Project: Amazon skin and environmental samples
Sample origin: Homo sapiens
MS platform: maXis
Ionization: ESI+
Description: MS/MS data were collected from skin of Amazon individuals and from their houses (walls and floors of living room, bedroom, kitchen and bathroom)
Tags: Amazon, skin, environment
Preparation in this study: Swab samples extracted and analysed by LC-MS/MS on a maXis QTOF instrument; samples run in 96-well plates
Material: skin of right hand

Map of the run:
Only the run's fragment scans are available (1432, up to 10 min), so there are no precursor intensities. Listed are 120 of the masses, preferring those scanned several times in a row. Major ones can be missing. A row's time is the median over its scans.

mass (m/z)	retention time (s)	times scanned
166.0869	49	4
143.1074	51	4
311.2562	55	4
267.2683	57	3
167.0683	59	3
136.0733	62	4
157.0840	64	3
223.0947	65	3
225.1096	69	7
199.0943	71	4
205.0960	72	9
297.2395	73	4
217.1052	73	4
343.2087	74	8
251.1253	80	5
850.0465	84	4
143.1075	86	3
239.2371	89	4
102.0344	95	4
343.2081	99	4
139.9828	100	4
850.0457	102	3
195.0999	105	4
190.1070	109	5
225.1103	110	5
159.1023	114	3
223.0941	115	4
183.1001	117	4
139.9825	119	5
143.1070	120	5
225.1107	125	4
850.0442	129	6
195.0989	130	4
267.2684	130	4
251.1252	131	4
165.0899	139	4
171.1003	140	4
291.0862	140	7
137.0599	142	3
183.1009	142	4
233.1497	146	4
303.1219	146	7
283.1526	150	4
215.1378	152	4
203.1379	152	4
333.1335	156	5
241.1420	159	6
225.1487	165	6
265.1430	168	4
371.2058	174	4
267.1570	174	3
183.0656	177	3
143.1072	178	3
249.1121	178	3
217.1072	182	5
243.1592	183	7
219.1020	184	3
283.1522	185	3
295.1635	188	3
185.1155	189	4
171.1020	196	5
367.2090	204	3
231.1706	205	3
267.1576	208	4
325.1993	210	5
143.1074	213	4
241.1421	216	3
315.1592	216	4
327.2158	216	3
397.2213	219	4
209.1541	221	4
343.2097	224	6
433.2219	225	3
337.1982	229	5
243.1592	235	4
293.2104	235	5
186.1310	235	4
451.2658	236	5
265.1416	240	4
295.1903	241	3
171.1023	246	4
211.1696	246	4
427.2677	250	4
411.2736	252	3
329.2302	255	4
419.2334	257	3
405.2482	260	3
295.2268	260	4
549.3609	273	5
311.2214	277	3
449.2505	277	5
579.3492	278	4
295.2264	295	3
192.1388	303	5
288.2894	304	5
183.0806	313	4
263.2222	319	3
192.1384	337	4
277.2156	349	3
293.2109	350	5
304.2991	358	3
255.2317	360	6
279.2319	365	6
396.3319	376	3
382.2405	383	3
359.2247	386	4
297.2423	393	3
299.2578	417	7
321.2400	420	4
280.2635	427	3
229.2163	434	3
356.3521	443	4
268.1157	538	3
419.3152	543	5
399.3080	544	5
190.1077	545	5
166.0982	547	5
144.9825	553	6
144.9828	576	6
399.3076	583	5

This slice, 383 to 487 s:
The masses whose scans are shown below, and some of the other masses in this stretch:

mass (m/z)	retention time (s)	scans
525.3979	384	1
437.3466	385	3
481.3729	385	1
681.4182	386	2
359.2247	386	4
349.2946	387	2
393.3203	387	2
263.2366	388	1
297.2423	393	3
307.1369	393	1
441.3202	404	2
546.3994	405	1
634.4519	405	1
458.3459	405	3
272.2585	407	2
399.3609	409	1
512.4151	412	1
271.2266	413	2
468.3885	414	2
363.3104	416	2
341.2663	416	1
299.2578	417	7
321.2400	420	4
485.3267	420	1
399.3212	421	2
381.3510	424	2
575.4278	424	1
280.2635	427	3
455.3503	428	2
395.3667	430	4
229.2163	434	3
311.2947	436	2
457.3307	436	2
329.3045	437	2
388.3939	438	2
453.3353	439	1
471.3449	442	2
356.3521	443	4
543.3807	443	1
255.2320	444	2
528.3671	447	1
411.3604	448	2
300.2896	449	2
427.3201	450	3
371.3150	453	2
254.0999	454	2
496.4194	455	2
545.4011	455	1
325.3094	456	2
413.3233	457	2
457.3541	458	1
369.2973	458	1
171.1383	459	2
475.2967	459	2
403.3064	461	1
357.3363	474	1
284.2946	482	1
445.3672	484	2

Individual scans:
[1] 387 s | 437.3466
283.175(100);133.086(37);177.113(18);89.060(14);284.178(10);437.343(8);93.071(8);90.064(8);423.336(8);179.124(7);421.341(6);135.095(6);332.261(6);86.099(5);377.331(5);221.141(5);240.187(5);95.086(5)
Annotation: Ion formula probably C23H49O7+. This scan alone may not settle the call. Estimated probability 0.78.
Possible structures for C23H48O7 [M+H]+ (probability): CCCCCCCCCCCOCCOCCOCCOCCOCCOCCO: 9%; CCCCCCC(CCCC)OCCOCCOCCOCCOCCOCCO: 5%; other: 86%
Fragment ions: 89.060 C4H9O2+; 95.086 C7H11+; 133.086 C6H13O3+; 283.175 C12H27O7+; 437.343 precursor

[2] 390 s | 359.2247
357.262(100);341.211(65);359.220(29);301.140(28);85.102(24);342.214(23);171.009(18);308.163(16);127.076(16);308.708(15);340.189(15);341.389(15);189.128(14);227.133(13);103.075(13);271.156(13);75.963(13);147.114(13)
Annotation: Small ions: 127.076 C7H11O2+, 85.102 C6H13+.

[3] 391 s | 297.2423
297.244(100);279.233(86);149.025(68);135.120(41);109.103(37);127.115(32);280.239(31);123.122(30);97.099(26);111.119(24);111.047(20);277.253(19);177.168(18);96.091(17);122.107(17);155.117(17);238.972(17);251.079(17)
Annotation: Ion formula C18H33O3+; adduct and structure open. Much of the strong signal is not assigned to this ion.

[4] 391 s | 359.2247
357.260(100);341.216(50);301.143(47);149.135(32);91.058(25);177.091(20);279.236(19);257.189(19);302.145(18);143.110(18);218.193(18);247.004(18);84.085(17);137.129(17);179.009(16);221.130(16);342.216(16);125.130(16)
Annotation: Ion formula probably C22H31O4+. This scan alone may not settle the call. Much of the strong signal is not assigned to this ion.

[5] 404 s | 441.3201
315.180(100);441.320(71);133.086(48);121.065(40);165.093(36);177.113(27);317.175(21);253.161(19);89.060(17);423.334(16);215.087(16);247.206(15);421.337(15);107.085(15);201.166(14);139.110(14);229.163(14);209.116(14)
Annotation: Likely formula C25H44O6 ([M+H]+, ion C25H45O6+). This scan alone may not settle the call. Estimated probability 0.79.
Possible structures for C25H44O6 [M+H]+ (probability): CCCCCCC(C)(C)c1ccc(OCCOCCOCCOCCOCCO)cc1: 17%; CCCCCCCCCc1ccc(OCCOCCOCCOCCOCCO)cc1: 16%; other: 67%
Fragment ions: 107.085 C8H11+; 121.065 C8H9O+; 209.116 C12H17O3+; 247.206 C17H27O+; 315.180 C16H27O6+; 441.320 precursor

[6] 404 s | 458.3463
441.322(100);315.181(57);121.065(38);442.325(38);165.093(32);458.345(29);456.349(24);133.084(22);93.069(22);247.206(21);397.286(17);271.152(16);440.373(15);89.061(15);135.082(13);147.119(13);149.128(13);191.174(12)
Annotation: Comes out with scan 5, and the two masses fit one molecule, C25H44O6, as [M+H]+ there and [M+NH4]+ here. So this ion is probably C25H48NO6+.

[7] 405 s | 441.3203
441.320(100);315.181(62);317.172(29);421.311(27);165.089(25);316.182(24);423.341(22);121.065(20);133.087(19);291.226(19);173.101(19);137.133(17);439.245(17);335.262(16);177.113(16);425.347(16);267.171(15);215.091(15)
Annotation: Ion formula probably C25H45O6+. This scan alone may not settle the call. Much of the strong signal is not assigned to this ion.

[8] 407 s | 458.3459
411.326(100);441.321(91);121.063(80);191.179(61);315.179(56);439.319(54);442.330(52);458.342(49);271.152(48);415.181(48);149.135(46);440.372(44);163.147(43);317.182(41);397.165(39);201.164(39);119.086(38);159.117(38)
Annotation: Appears at about the same time as scan 5, and the two masses fit one molecule, C25H44O6, as [M+H]+ there and [M+NH4]+ here. The ion is then C25H48NO6+.

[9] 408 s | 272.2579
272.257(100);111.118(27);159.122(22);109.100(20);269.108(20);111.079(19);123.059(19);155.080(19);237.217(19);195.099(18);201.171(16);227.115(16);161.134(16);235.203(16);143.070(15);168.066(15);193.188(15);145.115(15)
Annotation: Ion formula probably C16H34NO2+.

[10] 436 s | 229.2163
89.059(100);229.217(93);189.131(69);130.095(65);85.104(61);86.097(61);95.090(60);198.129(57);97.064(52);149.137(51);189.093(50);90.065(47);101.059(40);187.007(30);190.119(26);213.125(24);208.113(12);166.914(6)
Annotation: Small ions: 89.059 C4H9O2+.

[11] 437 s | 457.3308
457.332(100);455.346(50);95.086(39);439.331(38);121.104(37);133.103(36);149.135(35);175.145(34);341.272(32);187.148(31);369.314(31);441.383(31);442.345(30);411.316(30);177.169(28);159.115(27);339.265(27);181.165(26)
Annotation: Ion formula C29H45O4+; adduct and structure open. This scan alone may not settle the call. Much of the strong signal is not assigned to this ion.

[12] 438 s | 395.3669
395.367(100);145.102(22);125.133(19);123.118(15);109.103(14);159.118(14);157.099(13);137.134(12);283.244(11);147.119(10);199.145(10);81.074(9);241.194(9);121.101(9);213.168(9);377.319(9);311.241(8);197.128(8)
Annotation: Ion formula C29H47+; adduct and structure open.

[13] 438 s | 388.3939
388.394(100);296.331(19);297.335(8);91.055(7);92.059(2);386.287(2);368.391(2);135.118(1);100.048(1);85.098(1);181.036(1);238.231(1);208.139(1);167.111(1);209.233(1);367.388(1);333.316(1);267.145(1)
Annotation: [M]+ of C27H50N; a weak lead is N-Benzyldimethylstearyl ammonium, CCCCCCCCCCCCCCCCCC[N+](C)(C)Cc1ccccc1 or something close to it. Estimated probability 0.62.
Fragment ions: 135.118 C10H15+; 296.331 C20H42N+; 388.394 precursor

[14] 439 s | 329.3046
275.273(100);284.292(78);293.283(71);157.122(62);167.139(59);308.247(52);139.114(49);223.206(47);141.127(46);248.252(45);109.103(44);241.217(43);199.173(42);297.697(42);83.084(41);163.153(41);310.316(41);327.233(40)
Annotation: Ion formula probably C20H41O3+. Much of the strong signal is not assigned to this ion.

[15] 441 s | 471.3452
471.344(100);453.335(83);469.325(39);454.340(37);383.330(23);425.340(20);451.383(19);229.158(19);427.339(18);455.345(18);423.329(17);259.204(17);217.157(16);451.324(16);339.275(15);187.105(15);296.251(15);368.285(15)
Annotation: Ion formula probably C30H47O4+. This scan alone may not settle the call.

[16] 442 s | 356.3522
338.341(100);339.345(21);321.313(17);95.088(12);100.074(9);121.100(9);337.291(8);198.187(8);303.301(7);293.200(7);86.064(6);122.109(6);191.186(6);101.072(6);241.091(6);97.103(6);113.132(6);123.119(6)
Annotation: Likely formula C22H45NO2 ([M+H]+, ion C22H46NO2+). Estimated probability 0.72.
Fragment ions: 113.132 C8H17+; 198.187 C12H24NO+; 321.313 C22H41O+; 338.341 C22H44NO+

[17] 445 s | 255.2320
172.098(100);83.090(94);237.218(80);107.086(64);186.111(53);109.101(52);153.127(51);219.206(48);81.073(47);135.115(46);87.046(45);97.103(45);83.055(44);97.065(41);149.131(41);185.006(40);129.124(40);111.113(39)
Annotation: Small ions: 109.101 C8H13+.

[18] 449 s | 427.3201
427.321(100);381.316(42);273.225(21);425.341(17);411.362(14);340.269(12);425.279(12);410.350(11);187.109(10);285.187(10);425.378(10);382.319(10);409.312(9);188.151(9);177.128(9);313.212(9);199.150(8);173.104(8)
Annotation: Ion formula probably C28H43O3+.

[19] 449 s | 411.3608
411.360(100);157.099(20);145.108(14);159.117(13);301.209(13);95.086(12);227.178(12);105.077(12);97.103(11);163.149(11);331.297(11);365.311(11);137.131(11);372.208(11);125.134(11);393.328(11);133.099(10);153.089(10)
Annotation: Ion formula probably C29H47O+. This scan alone may not settle the call.

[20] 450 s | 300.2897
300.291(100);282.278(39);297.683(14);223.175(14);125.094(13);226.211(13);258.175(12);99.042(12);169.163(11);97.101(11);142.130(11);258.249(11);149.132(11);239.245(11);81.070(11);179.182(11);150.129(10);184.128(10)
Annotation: Ion formula C18H38NO2+; adduct and structure open.

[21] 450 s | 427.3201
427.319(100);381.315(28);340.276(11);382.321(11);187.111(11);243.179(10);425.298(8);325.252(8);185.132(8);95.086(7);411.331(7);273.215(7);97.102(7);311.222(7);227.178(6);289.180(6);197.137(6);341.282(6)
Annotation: Ion formula probably C28H43O3+. Estimated probability 0.86.
Fragment ions: 95.086 C7H11+; 97.102 C7H13+; 185.132 C14H17+; 187.111 C13H15O+; 227.178 C17H23+; 289.180 C18H25O3+; 325.252 C23H33O+; 340.276 C24H36O+•; 341.282 C24H37O+; 381.315 C27H41O+; 427.319 precursor

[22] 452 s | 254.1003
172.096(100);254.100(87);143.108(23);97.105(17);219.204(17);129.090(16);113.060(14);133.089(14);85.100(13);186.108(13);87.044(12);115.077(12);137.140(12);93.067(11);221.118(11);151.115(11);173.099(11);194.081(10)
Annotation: Ion formula probably C10H17NNaO5+.

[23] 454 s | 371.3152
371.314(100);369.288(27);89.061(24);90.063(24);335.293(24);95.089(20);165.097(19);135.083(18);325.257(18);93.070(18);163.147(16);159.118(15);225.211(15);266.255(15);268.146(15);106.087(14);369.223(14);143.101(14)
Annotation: Ion formula probably C22H43O4+. Much of the strong signal is not assigned to this ion.

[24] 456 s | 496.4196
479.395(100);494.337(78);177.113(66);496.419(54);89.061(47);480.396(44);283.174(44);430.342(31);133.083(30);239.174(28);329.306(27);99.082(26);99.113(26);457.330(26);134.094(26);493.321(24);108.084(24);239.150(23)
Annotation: Ion formula probably C26H58NO7+. Much of the strong signal is not assigned to this ion.

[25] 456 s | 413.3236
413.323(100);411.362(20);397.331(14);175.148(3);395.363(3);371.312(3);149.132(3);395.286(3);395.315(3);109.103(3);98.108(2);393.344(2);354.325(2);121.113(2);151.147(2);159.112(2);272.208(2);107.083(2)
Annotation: Neutral losses: C2H2O to 371.312. Small ions: 149.132 C11H17+.

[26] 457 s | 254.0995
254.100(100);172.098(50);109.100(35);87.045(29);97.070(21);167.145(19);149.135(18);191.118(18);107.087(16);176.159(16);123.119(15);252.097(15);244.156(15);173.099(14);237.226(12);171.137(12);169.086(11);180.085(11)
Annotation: Ion formula probably C10H17NNaO5+.

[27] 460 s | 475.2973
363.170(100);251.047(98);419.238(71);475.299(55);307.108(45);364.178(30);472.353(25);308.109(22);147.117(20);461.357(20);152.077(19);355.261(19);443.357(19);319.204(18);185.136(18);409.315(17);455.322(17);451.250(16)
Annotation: Likely formula C28H43O4P ([M+H]+, ion C28H44O4P+).

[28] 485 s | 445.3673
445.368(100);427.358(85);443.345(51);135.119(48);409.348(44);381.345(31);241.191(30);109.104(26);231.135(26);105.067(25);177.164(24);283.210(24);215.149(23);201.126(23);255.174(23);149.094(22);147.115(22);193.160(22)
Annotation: Ion formula probably C29H49O3+. Much of the strong signal is not assigned to this ion.

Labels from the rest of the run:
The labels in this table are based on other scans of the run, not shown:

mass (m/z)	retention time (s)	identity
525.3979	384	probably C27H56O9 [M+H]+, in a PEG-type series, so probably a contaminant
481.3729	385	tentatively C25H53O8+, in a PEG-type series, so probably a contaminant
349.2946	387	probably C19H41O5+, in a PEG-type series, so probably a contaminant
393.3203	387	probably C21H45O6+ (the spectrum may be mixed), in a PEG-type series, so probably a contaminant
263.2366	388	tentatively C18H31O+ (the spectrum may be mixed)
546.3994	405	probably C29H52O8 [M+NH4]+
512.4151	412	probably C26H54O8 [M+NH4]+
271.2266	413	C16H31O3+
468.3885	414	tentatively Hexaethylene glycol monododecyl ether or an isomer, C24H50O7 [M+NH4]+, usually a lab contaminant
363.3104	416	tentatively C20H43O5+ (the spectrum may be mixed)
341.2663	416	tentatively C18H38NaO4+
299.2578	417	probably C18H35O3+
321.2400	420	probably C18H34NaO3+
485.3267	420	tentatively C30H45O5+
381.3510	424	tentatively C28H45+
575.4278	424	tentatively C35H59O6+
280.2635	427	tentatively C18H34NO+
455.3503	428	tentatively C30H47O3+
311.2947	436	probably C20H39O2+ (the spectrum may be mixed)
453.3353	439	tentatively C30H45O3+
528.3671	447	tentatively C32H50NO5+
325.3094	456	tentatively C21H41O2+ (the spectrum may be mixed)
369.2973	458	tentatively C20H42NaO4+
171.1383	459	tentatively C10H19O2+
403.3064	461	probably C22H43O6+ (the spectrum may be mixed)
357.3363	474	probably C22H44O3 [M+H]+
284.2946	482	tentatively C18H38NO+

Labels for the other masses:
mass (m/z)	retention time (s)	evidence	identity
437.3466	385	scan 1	tentatively C23H49O7+, in a PEG-type series, so probably a contaminant
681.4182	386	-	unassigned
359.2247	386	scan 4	tentatively C22H31O4+ (the spectrum may be mixed)
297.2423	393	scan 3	probably C18H33O3+ (the spectrum may be mixed)
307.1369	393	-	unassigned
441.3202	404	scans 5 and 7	probably C25H44O6 [M+H]+
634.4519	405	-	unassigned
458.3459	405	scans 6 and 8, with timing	probably [M+NH4]+ of the molecule that gives 441.3202 (C25H44O6)
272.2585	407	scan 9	tentatively C16H34NO2+
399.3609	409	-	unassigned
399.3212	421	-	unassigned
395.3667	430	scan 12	probably C29H47+
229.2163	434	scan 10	unassigned
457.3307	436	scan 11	probably C29H45O4+ (the spectrum may be mixed)
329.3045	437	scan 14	tentatively C20H41O3+ (the spectrum may be mixed)
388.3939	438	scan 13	tentatively N-Benzyldimethylstearyl ammonium or an isomer, C27H50N [M]+, usually a lab contaminant
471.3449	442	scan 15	tentatively C30H47O4+
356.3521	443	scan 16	probably C22H45NO2 [M+H]+
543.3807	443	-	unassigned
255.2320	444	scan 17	unassigned
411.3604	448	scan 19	tentatively C29H47O+
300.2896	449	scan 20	probably C18H38NO2+
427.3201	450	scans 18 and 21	tentatively C28H43O3+
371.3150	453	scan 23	tentatively C22H43O4+ (the spectrum may be mixed)
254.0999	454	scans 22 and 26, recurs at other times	tentatively C10H17NNaO5+ (perhaps background, or a peak's tail)
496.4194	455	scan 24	tentatively C26H58NO7+ (the spectrum may be mixed)
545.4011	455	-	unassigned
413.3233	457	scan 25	unassigned
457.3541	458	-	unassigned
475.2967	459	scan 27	probably C28H43O4P [M+H]+
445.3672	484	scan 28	tentatively C29H49O3+ (the spectrum may be mixed)

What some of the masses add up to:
- At 404 s, 2 masses probably come from one molecule, C25H44O6: 441.3202 [M+H]+ and 458.3459 [M+NH4]+.